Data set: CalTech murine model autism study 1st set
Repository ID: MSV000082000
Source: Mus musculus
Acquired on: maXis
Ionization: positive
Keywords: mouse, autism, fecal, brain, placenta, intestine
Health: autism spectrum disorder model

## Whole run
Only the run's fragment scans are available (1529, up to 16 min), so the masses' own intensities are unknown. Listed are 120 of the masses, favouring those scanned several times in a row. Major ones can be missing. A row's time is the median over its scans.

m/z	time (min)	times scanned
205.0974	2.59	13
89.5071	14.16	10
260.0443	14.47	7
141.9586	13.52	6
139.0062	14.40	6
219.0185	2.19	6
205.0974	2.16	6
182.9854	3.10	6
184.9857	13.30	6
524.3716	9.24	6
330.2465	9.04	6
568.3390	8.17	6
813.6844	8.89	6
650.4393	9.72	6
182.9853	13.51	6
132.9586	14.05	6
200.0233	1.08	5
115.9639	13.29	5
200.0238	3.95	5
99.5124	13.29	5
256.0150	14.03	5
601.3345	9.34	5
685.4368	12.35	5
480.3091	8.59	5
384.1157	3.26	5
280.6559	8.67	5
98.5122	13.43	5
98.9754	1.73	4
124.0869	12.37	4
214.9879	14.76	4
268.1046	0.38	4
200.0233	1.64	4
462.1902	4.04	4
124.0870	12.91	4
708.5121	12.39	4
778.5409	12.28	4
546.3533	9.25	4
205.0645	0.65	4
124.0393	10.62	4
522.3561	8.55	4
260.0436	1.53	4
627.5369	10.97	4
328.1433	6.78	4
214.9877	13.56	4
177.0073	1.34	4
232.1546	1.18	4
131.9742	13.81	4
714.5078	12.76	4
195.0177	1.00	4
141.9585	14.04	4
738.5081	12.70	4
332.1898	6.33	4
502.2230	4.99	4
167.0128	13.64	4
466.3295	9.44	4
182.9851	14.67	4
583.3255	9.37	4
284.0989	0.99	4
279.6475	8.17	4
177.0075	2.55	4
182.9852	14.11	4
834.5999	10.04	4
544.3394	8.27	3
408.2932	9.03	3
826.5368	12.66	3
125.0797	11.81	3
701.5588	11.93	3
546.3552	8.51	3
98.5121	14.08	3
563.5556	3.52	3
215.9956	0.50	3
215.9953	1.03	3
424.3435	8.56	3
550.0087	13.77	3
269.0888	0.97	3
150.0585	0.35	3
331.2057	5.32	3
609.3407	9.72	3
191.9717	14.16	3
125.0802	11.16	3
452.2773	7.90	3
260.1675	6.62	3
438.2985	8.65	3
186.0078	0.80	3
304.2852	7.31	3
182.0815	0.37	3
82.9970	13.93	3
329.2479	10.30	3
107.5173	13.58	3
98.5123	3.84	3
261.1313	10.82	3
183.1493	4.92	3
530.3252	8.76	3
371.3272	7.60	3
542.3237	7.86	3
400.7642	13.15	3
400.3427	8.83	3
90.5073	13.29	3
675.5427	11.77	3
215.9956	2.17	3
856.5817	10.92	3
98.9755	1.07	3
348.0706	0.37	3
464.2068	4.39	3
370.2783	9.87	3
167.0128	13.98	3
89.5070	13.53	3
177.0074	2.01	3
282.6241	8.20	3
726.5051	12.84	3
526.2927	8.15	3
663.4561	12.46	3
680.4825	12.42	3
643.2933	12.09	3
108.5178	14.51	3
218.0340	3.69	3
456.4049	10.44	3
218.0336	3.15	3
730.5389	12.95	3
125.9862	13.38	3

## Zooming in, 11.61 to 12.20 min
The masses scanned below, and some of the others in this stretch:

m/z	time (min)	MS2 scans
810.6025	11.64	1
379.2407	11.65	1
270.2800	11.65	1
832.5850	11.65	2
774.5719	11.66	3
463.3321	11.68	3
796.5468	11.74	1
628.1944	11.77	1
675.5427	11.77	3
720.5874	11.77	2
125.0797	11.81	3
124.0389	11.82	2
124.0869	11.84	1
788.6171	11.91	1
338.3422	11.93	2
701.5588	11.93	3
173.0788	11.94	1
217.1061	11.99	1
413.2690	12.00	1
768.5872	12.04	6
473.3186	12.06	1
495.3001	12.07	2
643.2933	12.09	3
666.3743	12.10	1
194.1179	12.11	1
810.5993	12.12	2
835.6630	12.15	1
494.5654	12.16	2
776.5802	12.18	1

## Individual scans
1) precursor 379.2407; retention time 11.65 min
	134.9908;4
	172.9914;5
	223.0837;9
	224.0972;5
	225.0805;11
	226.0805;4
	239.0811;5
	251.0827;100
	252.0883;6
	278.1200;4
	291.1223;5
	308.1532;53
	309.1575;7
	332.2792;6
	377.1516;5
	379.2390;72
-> C24H31N2O2+; most likely C24H30N2O2 as [M+H]+. No structure assigned. A better scan would help confirm this.
Ranked candidates for C24H30N2O2 [M+H]+: 15% 1,4-bis(pentylamino)anthracene-9,10-dione, CCCCCNc1ccc(NCCCCC)c2c1C(=O)c1ccccc1C2=O; 3% CCCCCNc1ccc(NCCC(C)C)c2c1C(=O)c1ccccc1C2=O (in silico); 82% not listed
Peak formulas, by exact mass: 239.0811: C14H11N2O2+; 251.0827: C15H11N2O2+; 308.1532: C19H20N2O2+•; 379.2390: precursor

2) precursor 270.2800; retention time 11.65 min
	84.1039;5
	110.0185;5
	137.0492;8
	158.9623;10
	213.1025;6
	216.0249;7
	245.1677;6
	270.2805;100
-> Ion formula probably C17H36NO+. A better scan would help confirm this.

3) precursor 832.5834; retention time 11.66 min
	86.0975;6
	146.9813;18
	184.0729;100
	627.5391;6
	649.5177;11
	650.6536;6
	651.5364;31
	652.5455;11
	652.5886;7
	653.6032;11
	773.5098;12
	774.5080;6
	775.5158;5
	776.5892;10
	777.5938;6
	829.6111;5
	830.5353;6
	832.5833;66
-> A weak lead: PC 40:7, C48H82NO8P, [M+H]+.
Peak formulas, by exact mass: 86.0975: C5H12N+; 184.0729: C5H15NO4P+; 652.5886: C40H78NO5+; 773.5098: C45H74O8P+ (C3H9N lost); 774.5080: C44H73NO8P+ (C4H10 lost); 832.5833: precursor

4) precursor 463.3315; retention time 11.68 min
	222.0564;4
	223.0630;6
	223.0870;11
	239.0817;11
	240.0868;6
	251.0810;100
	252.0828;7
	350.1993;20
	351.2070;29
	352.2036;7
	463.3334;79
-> [M+H]+ of C30H42N2O2; a weak lead is 1,4-bis(octylamino)anthracene-9,10-dione, CCCCCCCCNc1ccc(NCCCCCCCC)c2c1C(=O)c1ccccc1C2=O or something close to it. Class: Anthracenes.
Peak formulas, by exact mass: 222.0564: C14H8NO2+; 223.0870: C14H11N2O+; 239.0817: C14H11N2O2+; 251.0810: C15H11N2O2+; 350.1993: C22H26N2O2+•; 351.2070: C22H27N2O2+; 463.3334: precursor

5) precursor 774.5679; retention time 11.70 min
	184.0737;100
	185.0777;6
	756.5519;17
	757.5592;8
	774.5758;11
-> C42H81NO9P+; most likely C42H80NO9P as [M+H]+. No structure assigned. Class: Glycerophospholipids.
Peak formulas, by exact mass: 184.0737: C5H15NO4P+; 756.5519: C42H79NO8P+ (H2O lost)

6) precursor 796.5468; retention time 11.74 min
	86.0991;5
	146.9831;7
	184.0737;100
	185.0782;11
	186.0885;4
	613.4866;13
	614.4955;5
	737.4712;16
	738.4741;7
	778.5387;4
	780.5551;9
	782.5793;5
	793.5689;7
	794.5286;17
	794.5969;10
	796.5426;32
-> Ion formula probably C42H80NNaO9P+.
Peak formulas, by exact mass: 146.9831: C4H4O4P+; 737.4712: C39H71NaO9P+ (C3H9N lost); 778.5387: C42H78NNaO8P+ (H2O lost); 796.5426: precursor

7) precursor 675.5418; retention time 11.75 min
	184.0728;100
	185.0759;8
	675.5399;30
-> sphingomyelin; SM 32:1;O2; C37H75N2O6P; [M+H]+.
Peak formulas, by exact mass: 184.0728: C5H15NO4P+; 675.5399: precursor

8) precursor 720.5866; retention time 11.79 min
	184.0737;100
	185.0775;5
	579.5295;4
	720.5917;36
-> [M+H]+ of PC O-32:0, C40H82NO7P (rule-based lipid annotation).
Peak formulas, by exact mass: 184.0737: C5H15NO4P+; 720.5917: precursor

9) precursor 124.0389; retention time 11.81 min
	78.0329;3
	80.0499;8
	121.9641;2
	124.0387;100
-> C6H6NO2+; most likely C6H5NO2 as [M+H]+. No structure assigned.
Ranked candidates for C6H5NO2 [M+H]+: 48% nicotinic acid, O=C(O)c1cccnc1; 14% Picolinic acid, O=C(O)c1ccccn1; 10% Isonicotinic acid, O=C(O)c1ccncc1; 28% not listed
Peak formulas, by exact mass: 78.0329: C5H4N+ (CH2O2 lost); 80.0499: C5H6N+ (CO2 lost); 124.0387: precursor

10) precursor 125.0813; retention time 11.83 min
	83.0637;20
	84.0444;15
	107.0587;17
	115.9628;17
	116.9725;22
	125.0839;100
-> Ion formula probably C5H9N4+. This spectrum alone may not be enough to confirm it.

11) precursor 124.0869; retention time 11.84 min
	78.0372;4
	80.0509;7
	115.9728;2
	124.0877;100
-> Composition C6H10N3+; not identified further. A better scan would help confirm this.

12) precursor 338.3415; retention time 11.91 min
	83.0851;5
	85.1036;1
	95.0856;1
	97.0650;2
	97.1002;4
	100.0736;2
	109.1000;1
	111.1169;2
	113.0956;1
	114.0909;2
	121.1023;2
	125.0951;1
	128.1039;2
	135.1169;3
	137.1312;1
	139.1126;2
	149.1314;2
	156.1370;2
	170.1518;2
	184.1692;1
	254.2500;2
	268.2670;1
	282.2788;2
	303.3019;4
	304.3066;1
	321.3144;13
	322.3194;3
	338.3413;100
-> C22H44NO+; most likely C22H43NO as [M+H]+. No structure assigned. Class: Fatty Acyls.
Peak formulas, by exact mass: 83.0851: C6H11+; 95.0856: C7H11+; 97.0650: C6H9O+; 97.1002: C7H13+; 109.1000: C8H13+; 111.1169: C8H15+; 113.0956: C7H13O+; 114.0909: C6H12NO+; 121.1023: C9H13+; 125.0951: C8H13O+; 135.1169: C10H15+; 139.1126: C9H15O+; 149.1314: C11H17+; 184.1692: C11H22NO+; 282.2788: C18H36NO+ (C4H8 lost); 321.3144: C22H41O+ (NH3 lost); 338.3413: precursor

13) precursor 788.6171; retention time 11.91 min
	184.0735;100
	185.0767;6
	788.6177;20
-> Fragments are those of a phosphatidylcholine. Mass fits PC 36:1, C44H86NO8P, as [M+H]+. Sum composition; the individual chains are not resolved.
Peak formulas, by exact mass: 184.0735: C5H15NO4P+; 788.6177: precursor

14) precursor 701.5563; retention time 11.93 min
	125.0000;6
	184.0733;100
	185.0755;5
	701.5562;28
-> [M+H]+ of SM 34:2;O2, C39H77N2O6P (rule-based lipid annotation).
Peak formulas, by exact mass: 125.0000: C2H6O4P+; 184.0733: C5H15NO4P+; 701.5562: precursor

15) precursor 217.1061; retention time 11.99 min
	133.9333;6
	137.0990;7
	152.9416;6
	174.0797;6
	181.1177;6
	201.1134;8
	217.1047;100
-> Reads as inorganic or metal-containing ion. A better scan would help confirm this.

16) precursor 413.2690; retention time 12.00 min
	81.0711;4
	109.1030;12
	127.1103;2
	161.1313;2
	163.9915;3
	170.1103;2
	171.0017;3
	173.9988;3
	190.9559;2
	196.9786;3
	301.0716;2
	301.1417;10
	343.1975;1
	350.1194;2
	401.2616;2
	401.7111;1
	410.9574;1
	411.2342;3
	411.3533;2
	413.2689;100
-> Ion formula probably C26H37O4+. A better scan would help confirm this.

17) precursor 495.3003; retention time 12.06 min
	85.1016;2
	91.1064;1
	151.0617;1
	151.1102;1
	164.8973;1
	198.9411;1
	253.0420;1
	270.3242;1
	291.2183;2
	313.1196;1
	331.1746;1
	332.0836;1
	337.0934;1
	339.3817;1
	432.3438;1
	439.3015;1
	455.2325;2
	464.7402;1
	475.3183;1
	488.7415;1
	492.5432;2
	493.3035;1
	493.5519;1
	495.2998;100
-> Composition C29H45NaO3P+; not identified further. Another ion of the same compound would help confirm this.

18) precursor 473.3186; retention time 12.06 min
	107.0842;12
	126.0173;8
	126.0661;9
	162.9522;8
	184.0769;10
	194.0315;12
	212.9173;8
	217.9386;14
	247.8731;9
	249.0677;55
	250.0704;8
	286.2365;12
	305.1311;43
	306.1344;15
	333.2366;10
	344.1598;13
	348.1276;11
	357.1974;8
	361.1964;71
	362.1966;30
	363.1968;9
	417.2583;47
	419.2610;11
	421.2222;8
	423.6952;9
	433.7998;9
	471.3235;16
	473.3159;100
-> Ion formula probably C29H46O3P+. A better scan would help confirm this.

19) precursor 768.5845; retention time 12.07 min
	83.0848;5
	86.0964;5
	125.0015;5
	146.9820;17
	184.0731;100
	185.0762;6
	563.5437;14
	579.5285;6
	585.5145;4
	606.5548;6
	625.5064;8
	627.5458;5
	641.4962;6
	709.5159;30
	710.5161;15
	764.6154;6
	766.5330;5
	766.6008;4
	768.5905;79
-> Losses from the precursor: C3H9N to 709.5159. Formula: undetermined. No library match. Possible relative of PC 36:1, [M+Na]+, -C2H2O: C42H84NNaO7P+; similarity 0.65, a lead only.

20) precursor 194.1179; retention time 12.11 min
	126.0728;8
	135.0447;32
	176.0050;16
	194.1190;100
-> Ion formula probably C11H16NO2+.
Peak formulas, by exact mass: 135.0447: C8H7O2+ (C3H9N lost); 194.1190: precursor

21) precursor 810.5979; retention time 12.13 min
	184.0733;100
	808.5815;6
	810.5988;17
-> C46H85NO8P+; most likely C46H84NO8P as [M+H]+. No structure assigned. Class: Glycerophospholipids.
Peak formulas, by exact mass: 184.0733: C5H15NO4P+; 810.5988: precursor

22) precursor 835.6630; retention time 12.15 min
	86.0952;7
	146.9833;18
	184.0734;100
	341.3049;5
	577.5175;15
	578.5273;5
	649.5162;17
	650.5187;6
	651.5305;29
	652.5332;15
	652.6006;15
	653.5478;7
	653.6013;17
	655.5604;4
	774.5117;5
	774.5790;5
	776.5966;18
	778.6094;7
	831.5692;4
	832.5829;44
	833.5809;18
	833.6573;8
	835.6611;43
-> Ion formula probably C47H93N2NaO6P+. Class: Sphingolipids.
Peak formulas, by exact mass: 146.9833: C4H4O4P+; 776.5966: C44H84NNaO6P+ (C3H9N lost); 778.6094: C44H86NNaO6P+ (C3H7N lost); 835.6611: precursor

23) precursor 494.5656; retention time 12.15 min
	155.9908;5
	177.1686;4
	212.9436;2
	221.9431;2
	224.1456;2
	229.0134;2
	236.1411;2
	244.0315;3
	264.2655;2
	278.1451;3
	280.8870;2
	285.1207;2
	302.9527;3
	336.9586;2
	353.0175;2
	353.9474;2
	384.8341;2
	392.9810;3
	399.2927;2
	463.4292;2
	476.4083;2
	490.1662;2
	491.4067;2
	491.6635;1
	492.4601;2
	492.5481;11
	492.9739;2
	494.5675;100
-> Ion formula probably C34H72N+.

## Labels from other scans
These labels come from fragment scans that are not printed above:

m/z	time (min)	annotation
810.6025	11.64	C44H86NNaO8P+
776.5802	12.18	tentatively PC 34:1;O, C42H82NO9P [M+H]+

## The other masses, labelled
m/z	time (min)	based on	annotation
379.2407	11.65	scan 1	probably C24H30N2O2 [M+H]+
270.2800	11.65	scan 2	tentatively C17H36NO+
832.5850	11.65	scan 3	tentatively PC 40:7, C48H82NO8P [M+H]+
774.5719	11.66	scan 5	probably C42H80NO9P [M+H]+
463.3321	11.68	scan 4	tentatively 1,4-bis(octylamino)anthracene-9,10-dione or an isomer, C30H42N2O2 [M+H]+, usually a lab contaminant
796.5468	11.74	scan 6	tentatively C42H80NNaO9P+
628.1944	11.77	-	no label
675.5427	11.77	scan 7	SM 32:1;O2, C37H75N2O6P [M+H]+
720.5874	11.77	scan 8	PC O-32:0, C40H82NO7P [M+H]+
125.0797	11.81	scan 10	tentatively C5H9N4+
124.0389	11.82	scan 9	probably C6H5NO2 [M+H]+
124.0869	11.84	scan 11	probably C6H10N3+
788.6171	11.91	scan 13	PC 36:1, C44H86NO8P [M+H]+
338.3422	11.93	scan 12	probably C22H43NO [M+H]+
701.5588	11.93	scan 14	SM 34:2;O2, C39H77N2O6P [M+H]+
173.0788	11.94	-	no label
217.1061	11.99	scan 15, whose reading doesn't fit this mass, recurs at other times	no label (perhaps background, or a peak's tail)
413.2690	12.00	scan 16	tentatively C26H37O4+
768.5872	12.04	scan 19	no label
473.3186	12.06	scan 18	tentatively C29H46O3P+
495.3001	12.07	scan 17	probably C29H45NaO3P+
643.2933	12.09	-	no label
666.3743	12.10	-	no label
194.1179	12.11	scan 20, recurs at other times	tentatively C11H16NO2+ (perhaps background, or a peak's tail)
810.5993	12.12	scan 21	probably C46H84NO8P [M+H]+
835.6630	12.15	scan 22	tentatively C47H93N2NaO6P+
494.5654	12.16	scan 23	tentatively C34H72N+